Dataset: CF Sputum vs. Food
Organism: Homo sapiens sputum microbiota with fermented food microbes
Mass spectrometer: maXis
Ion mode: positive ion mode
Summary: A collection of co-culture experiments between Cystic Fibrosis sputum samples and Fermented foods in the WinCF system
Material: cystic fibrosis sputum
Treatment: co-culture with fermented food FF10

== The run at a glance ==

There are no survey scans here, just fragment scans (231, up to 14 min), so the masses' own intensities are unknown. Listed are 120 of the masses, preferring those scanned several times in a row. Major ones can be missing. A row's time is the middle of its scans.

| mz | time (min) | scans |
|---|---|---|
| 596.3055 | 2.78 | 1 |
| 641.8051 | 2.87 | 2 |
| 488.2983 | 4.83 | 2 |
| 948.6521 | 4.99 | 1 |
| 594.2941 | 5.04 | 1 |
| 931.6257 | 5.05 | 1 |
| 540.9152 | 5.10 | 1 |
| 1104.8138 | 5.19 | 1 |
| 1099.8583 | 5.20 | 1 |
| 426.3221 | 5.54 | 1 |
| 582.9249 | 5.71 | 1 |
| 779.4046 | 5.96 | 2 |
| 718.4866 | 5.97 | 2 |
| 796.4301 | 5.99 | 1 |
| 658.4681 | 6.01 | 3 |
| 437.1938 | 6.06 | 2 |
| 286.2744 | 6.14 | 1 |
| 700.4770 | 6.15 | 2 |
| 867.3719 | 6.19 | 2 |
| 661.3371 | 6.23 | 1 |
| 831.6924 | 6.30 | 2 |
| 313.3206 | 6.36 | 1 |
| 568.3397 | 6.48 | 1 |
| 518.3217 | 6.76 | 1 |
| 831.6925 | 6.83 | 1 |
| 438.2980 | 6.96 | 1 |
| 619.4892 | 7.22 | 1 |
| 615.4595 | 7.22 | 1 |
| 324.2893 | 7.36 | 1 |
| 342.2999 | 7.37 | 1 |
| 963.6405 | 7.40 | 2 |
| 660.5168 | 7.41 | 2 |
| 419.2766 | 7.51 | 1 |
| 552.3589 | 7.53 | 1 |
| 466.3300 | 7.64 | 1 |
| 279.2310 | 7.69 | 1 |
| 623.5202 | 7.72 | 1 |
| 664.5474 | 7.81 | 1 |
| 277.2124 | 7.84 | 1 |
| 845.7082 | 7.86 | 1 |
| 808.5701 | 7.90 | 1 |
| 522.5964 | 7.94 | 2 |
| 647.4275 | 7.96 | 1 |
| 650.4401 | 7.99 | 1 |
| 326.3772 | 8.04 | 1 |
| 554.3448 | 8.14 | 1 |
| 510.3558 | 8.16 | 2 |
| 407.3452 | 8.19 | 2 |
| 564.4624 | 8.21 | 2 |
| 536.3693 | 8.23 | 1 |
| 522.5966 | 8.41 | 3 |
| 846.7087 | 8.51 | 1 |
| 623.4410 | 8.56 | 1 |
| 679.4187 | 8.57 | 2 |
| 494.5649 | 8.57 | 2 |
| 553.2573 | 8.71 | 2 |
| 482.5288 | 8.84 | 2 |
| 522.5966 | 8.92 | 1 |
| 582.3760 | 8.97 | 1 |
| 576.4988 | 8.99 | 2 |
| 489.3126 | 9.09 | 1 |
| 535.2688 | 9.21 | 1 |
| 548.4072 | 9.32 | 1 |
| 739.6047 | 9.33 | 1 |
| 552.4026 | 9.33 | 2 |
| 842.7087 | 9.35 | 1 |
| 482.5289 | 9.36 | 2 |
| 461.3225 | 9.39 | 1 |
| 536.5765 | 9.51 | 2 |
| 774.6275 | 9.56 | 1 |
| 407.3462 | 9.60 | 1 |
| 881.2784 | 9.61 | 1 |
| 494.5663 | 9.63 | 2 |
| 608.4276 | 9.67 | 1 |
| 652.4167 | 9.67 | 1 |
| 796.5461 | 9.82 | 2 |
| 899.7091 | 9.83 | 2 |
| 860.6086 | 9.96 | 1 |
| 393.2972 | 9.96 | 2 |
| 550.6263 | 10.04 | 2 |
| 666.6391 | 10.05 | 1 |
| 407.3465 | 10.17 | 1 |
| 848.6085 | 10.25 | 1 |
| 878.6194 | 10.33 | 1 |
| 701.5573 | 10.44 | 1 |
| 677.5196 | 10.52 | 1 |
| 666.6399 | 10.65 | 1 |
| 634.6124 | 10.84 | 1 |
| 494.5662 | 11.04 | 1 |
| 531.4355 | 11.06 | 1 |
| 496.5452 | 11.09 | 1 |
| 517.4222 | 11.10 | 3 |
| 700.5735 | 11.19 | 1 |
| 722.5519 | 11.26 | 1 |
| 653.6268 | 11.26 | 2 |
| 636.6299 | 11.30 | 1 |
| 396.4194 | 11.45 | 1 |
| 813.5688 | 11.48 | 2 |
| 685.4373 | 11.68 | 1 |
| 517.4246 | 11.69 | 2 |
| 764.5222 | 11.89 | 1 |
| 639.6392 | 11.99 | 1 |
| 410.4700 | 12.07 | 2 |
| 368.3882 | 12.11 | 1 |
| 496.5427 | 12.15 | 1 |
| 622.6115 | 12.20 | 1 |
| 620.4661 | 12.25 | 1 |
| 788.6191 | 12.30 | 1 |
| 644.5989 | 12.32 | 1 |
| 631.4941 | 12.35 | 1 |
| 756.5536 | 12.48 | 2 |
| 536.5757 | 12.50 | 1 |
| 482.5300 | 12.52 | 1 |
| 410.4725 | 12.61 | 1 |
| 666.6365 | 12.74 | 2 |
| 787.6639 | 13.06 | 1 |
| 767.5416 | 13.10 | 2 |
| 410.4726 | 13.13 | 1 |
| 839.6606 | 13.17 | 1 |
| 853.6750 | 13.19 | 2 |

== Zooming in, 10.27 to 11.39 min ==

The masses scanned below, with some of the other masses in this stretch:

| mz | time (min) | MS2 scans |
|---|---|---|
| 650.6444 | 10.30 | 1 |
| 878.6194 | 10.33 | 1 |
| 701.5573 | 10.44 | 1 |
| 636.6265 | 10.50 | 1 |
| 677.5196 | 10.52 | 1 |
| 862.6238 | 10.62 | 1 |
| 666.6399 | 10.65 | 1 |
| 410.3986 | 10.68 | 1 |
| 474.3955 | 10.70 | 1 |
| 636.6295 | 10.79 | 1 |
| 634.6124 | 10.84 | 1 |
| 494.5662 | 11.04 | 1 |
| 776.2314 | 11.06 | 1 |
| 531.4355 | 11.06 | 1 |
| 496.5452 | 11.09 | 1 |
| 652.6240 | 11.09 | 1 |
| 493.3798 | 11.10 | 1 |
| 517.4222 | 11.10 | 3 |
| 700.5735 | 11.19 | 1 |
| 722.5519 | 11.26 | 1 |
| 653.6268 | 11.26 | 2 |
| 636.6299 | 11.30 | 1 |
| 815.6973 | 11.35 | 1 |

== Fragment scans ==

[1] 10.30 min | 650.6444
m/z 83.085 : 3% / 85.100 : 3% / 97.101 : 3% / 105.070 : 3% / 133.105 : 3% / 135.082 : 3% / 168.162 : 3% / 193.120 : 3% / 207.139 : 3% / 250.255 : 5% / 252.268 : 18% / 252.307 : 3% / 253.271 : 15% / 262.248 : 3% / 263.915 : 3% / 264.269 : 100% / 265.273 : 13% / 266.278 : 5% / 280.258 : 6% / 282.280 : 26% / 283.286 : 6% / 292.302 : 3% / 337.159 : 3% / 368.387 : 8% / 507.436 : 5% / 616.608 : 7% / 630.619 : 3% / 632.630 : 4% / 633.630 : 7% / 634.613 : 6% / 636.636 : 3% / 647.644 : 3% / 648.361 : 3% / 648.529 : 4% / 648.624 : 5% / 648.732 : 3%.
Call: Fragments are those of a ceramide. Mass fits Cer 18:1;O2/24:0, C42H83NO3, as [M+H]+.
Peak formulas, by exact mass:
252.268 = C17H34N+
264.269 = C18H34N+
282.280 = C18H36NO+
634.613 = C41H80NO3+ loss of CH4

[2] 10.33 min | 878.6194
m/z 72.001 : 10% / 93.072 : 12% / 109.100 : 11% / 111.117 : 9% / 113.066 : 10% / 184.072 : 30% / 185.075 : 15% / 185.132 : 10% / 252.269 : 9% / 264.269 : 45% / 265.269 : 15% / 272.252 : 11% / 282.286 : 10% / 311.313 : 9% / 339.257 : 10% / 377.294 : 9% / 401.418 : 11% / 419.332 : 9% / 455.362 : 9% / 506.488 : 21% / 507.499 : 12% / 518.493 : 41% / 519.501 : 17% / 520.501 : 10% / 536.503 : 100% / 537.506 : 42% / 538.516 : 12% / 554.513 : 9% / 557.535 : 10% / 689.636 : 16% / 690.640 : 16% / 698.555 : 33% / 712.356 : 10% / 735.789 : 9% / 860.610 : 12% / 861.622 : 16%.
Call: Losses from the precursor: H2O to 860.610, C6H12O6 to 698.555. Small ions: 111.117 C8H15+.

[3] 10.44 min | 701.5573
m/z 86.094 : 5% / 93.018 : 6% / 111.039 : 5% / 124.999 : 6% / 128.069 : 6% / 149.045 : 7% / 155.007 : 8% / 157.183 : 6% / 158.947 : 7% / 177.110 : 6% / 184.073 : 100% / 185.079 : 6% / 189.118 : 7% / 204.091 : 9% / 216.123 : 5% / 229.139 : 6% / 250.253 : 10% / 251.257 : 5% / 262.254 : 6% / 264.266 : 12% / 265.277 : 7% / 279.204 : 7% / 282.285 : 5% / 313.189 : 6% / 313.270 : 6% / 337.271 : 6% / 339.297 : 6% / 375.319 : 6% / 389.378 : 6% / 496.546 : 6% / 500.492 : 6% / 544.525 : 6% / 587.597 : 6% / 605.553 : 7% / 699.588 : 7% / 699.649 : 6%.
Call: SM 34:2;O2, C39H77N2O6P, [M+H]+; sphingomyelin by its class-specific fragments.
Peak formulas, by exact mass:
158.947 = C4O5P+
250.253 = C17H32N+
262.254 = C18H32N+
313.189 = C12H30N2O5P+
389.378 = C27H49O+
496.546 = C33H70NO+

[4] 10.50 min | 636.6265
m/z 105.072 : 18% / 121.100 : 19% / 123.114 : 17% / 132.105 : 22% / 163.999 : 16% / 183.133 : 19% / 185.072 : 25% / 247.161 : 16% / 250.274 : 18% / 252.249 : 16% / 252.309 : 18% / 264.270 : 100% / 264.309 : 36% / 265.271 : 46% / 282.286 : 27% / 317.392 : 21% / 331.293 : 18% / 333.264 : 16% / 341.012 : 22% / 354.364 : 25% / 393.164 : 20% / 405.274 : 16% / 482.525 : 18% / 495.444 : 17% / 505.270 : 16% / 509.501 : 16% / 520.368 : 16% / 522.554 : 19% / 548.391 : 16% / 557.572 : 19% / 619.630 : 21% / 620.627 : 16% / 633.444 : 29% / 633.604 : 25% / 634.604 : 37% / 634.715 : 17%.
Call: Best ion formula, uncertain: C41H82NO3+. A better scan would help confirm this. Much of the strong signal is not assigned to this ion.

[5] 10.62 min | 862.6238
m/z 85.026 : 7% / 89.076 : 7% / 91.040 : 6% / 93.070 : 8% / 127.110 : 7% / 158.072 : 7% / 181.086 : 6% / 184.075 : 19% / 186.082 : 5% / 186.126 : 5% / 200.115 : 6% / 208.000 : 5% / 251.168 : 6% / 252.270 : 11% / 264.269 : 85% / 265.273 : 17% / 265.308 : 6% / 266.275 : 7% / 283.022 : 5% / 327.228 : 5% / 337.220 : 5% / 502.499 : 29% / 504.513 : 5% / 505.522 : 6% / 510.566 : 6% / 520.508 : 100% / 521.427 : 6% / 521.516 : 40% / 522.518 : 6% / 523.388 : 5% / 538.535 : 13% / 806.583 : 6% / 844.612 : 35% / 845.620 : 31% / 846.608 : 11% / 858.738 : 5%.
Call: Tentative: Hex2Cer 18:1;O2/16:0 (C46H87NO13, [M+H]+). Compound class: dihexosylceramide.
Peak formulas, by exact mass:
252.270 = C17H34N+
264.269 = C18H34N+
502.499 = C34H64NO+
504.513 = C34H66NO+
520.508 = C34H66NO2+
844.612 = C46H86NO12+ loss of H2O
845.620 = C46H87NO12+•

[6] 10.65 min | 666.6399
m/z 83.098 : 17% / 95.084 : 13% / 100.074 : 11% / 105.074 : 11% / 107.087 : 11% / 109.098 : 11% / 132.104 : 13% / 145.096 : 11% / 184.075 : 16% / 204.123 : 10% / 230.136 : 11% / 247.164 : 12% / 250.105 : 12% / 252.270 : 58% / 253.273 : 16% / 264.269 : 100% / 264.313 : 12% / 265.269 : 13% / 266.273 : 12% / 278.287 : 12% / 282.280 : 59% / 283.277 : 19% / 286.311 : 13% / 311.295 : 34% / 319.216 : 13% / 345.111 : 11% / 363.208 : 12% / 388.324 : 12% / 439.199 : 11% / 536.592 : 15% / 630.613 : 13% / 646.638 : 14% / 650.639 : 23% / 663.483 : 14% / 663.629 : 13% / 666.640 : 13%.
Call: Likely the lipid Cer 42:1;O3 (C42H83NO4, [M+H]+).

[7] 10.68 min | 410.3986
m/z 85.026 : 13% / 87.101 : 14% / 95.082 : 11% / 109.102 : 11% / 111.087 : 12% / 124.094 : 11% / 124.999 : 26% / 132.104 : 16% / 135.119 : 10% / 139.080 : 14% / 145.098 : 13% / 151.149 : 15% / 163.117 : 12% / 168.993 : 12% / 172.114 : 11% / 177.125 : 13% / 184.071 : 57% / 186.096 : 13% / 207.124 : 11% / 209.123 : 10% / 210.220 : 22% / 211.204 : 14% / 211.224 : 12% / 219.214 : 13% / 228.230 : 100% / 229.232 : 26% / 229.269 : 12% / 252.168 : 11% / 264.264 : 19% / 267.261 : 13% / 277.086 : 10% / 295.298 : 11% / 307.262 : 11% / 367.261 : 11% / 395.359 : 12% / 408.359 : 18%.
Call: Small ions: 151.149 C11H19+, 109.102 C8H13+.

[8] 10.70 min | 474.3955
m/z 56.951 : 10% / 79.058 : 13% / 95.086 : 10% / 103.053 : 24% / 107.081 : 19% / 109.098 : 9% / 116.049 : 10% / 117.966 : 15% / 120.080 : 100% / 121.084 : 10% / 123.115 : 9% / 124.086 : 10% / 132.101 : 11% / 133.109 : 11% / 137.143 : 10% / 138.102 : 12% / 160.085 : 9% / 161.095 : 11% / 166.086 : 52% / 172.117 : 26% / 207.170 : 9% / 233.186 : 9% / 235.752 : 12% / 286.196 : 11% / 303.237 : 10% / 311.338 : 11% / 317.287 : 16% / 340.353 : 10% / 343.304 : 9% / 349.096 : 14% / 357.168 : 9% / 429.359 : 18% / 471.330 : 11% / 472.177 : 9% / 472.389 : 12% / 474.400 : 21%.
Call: The ion is C30H52NO3+.

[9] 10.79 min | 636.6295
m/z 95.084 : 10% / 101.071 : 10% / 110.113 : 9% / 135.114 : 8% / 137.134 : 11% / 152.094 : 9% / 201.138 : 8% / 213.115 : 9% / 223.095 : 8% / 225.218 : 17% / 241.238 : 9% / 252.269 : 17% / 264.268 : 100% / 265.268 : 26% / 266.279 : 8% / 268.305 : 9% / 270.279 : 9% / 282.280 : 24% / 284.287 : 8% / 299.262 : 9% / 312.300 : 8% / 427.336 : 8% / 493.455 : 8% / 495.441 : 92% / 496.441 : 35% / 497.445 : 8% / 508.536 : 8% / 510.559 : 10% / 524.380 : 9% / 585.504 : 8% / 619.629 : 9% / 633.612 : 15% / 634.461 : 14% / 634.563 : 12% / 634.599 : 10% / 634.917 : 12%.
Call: Cer 18:1;O2/23:0, C41H81NO3, [M+H]+; ceramide by its class-specific fragments. Double-bond positions are not determined.
Peak formulas, by exact mass:
252.269 = C17H34N+
264.268 = C18H34N+
270.279 = C17H36NO+
282.280 = C18H36NO+

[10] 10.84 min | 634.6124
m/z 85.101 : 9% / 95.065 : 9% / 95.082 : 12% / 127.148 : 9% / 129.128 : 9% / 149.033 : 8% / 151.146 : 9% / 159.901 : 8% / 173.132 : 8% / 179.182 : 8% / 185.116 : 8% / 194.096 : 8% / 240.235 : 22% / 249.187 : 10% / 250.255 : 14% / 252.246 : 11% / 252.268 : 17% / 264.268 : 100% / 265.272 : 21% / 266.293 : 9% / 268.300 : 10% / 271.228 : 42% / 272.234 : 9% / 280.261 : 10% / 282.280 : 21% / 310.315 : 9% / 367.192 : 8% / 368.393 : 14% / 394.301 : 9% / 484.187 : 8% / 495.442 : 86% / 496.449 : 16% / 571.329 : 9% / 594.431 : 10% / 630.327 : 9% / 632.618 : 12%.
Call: Fragments are those of a ceramide. Mass fits Cer 18:1;O2/23:1, C41H79NO3, as [M+H]+. Double-bond positions are not determined.
Peak formulas, by exact mass:
85.101 = C6H13+
127.148 = C9H19+
129.128 = C8H17O+
173.132 = C13H17+
250.255 = C17H32N+
252.268 = C17H34N+
264.268 = C18H34N+
268.300 = C18H38N+
271.228 = C16H31O3+
282.280 = C18H36NO+

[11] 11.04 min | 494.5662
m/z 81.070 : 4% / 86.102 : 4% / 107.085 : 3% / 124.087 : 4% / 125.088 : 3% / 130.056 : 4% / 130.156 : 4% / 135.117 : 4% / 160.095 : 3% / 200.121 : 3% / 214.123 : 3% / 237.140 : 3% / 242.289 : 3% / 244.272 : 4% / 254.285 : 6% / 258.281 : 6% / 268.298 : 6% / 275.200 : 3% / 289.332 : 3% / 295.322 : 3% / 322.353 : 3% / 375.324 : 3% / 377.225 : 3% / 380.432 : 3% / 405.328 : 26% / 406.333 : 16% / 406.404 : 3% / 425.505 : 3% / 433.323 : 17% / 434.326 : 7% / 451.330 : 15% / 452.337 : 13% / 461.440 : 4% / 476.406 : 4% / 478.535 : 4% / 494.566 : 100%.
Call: Small ions: 135.117 C10H15+, 124.087 C6H10N3+, 81.070 C6H9+.

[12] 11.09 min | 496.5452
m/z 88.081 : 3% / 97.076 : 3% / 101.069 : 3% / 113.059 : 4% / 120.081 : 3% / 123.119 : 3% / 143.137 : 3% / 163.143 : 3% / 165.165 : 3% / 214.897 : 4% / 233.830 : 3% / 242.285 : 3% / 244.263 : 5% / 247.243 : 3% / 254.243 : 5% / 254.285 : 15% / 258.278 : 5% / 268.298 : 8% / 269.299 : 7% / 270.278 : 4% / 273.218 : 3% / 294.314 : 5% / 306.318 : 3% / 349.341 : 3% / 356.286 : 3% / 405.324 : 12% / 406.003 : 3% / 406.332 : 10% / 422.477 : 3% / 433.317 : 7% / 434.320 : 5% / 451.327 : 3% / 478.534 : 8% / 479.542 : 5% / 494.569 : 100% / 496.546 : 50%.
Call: Best ion formula, uncertain: C33H70NO+.

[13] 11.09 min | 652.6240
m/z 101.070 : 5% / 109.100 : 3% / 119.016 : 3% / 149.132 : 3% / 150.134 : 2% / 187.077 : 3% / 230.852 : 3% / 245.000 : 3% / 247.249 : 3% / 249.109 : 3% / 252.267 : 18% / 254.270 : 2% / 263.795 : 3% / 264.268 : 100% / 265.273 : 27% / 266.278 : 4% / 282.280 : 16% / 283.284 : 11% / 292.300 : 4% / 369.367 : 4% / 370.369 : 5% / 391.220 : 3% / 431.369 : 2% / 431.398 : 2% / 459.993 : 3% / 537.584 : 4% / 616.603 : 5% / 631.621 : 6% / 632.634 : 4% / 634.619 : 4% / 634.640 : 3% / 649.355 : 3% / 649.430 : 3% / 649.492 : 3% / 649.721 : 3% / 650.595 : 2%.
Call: Likely formula C41H81NO4 ([M+H]+, ion C41H82NO4+). Class: Sphingolipids.
Peak formulas, by exact mass:
264.268 = C18H34N+
282.280 = C18H36NO+
292.300 = C20H38N+
370.369 = C23H48NO2+
616.603 = C41H78NO2+ loss of 2 H2O

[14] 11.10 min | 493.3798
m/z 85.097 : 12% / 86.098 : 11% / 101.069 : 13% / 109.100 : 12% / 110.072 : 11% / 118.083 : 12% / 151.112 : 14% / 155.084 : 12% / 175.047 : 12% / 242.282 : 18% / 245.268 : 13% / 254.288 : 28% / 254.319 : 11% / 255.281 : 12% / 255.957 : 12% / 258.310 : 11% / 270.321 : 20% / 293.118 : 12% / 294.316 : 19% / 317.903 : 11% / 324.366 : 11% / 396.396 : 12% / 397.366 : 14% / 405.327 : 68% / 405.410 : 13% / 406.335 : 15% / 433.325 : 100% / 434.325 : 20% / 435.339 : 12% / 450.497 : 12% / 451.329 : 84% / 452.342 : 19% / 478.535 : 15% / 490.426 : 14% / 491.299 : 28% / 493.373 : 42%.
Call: Small ions: 151.112 C10H15O+.

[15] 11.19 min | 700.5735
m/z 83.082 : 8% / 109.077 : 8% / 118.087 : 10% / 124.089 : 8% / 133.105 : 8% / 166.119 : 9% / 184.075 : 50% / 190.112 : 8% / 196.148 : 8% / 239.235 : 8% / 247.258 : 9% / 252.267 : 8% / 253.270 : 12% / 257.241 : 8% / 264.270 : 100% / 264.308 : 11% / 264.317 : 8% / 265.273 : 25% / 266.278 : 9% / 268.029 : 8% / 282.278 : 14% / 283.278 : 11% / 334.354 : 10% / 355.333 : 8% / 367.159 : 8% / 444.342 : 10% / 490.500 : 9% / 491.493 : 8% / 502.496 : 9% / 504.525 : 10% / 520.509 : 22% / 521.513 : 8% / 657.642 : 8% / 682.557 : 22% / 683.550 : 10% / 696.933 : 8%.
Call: hexosylceramide; HexCer 18:1;O2/16:0; C40H77NO8; [M+H]+.
Peak formulas, by exact mass:
264.270 = C18H34N+
490.500 = C33H64NO+
520.509 = C34H66NO2+
683.550 = C40H75O8+ loss of NH3

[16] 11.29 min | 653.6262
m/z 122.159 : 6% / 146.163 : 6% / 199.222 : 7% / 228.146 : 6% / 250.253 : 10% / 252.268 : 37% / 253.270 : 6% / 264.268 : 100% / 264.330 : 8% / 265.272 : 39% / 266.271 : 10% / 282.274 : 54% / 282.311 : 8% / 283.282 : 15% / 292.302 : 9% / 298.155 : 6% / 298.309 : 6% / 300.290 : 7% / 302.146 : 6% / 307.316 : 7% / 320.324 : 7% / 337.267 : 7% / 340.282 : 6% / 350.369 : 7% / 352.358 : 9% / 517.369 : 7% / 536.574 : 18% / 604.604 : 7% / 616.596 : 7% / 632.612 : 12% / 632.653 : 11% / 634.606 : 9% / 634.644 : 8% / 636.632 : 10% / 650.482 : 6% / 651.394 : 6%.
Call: Best ion formula, uncertain: C41H82NO4+. The selected precursor is its M+1 isotope peak.

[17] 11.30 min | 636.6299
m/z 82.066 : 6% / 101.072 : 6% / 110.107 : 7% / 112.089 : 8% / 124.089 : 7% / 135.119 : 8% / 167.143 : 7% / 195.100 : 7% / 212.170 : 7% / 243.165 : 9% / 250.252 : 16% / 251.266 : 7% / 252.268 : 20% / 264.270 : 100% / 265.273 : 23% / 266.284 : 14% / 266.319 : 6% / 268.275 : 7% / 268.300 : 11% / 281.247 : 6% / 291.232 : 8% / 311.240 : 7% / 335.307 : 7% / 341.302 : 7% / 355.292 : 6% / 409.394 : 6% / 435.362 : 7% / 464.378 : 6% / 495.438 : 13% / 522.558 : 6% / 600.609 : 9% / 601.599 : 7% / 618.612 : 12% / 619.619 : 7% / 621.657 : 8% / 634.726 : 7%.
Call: Likely formula C41H81NO3 ([M+H]+, ion C41H82NO3+). Class: Sphingolipids.
Peak formulas, by exact mass:
167.143 = C11H19O+
252.268 = C17H34N+
264.270 = C18H34N+
266.284 = C18H36N+
268.300 = C18H38N+
281.247 = C18H33O2+
291.232 = C19H31O2+
600.609 = C41H78NO+ loss of 2 H2O

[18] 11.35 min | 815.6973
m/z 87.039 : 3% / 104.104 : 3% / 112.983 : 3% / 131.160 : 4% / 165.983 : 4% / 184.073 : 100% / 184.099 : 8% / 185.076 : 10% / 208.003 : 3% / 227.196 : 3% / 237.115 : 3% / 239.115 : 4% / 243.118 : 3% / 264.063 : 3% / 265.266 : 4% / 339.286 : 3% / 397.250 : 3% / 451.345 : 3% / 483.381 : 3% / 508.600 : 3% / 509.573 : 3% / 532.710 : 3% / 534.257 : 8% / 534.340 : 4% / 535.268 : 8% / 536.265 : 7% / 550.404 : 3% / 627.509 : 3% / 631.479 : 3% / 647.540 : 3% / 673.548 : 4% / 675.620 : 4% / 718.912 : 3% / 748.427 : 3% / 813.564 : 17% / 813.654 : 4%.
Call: Fragments are those of a sphingomyelin. Mass fits SM 42:1;O2, C47H95N2O6P, as [M+H]+.

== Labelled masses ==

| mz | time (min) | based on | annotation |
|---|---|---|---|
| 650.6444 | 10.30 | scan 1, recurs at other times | Cer 18:1;O2/24:0, C42H83NO3 [M+H]+ (perhaps background, or a peak's tail) |
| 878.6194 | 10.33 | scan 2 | not assigned |
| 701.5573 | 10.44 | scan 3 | SM 34:2;O2, C39H77N2O6P [M+H]+ |
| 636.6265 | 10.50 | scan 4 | tentatively C41H82NO3+ (the spectrum may be mixed) |
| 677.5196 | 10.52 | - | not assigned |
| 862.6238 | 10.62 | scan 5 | tentatively Hex2Cer 18:1;O2/16:0 or an isomer, C46H87NO13 [M+H]+ |
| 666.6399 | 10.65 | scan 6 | likely Cer 42:1;O3, C42H83NO4 [M+H]+ |
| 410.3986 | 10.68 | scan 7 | not assigned |
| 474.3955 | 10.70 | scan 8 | probably C30H52NO3+ |
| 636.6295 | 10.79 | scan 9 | Cer 18:1;O2/23:0, C41H81NO3 [M+H]+ |
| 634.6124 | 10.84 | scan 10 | Cer 18:1;O2/23:1, C41H79NO3 [M+H]+ |
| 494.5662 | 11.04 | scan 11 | not assigned |
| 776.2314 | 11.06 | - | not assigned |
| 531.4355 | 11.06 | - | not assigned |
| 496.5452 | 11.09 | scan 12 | tentatively C33H70NO+ |
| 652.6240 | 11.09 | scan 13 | probably C41H81NO4 [M+H]+ |
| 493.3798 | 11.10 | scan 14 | not assigned |
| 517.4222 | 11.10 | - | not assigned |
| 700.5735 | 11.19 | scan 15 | HexCer 18:1;O2/16:0, C40H77NO8 [M+H]+ |
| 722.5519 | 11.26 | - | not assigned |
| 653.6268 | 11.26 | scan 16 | perhaps an isotope peak of C41H82NO4+ |
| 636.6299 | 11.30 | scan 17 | probably C41H81NO3 [M+H]+ |
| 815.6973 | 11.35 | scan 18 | SM 42:1;O2, C47H95N2O6P [M+H]+ |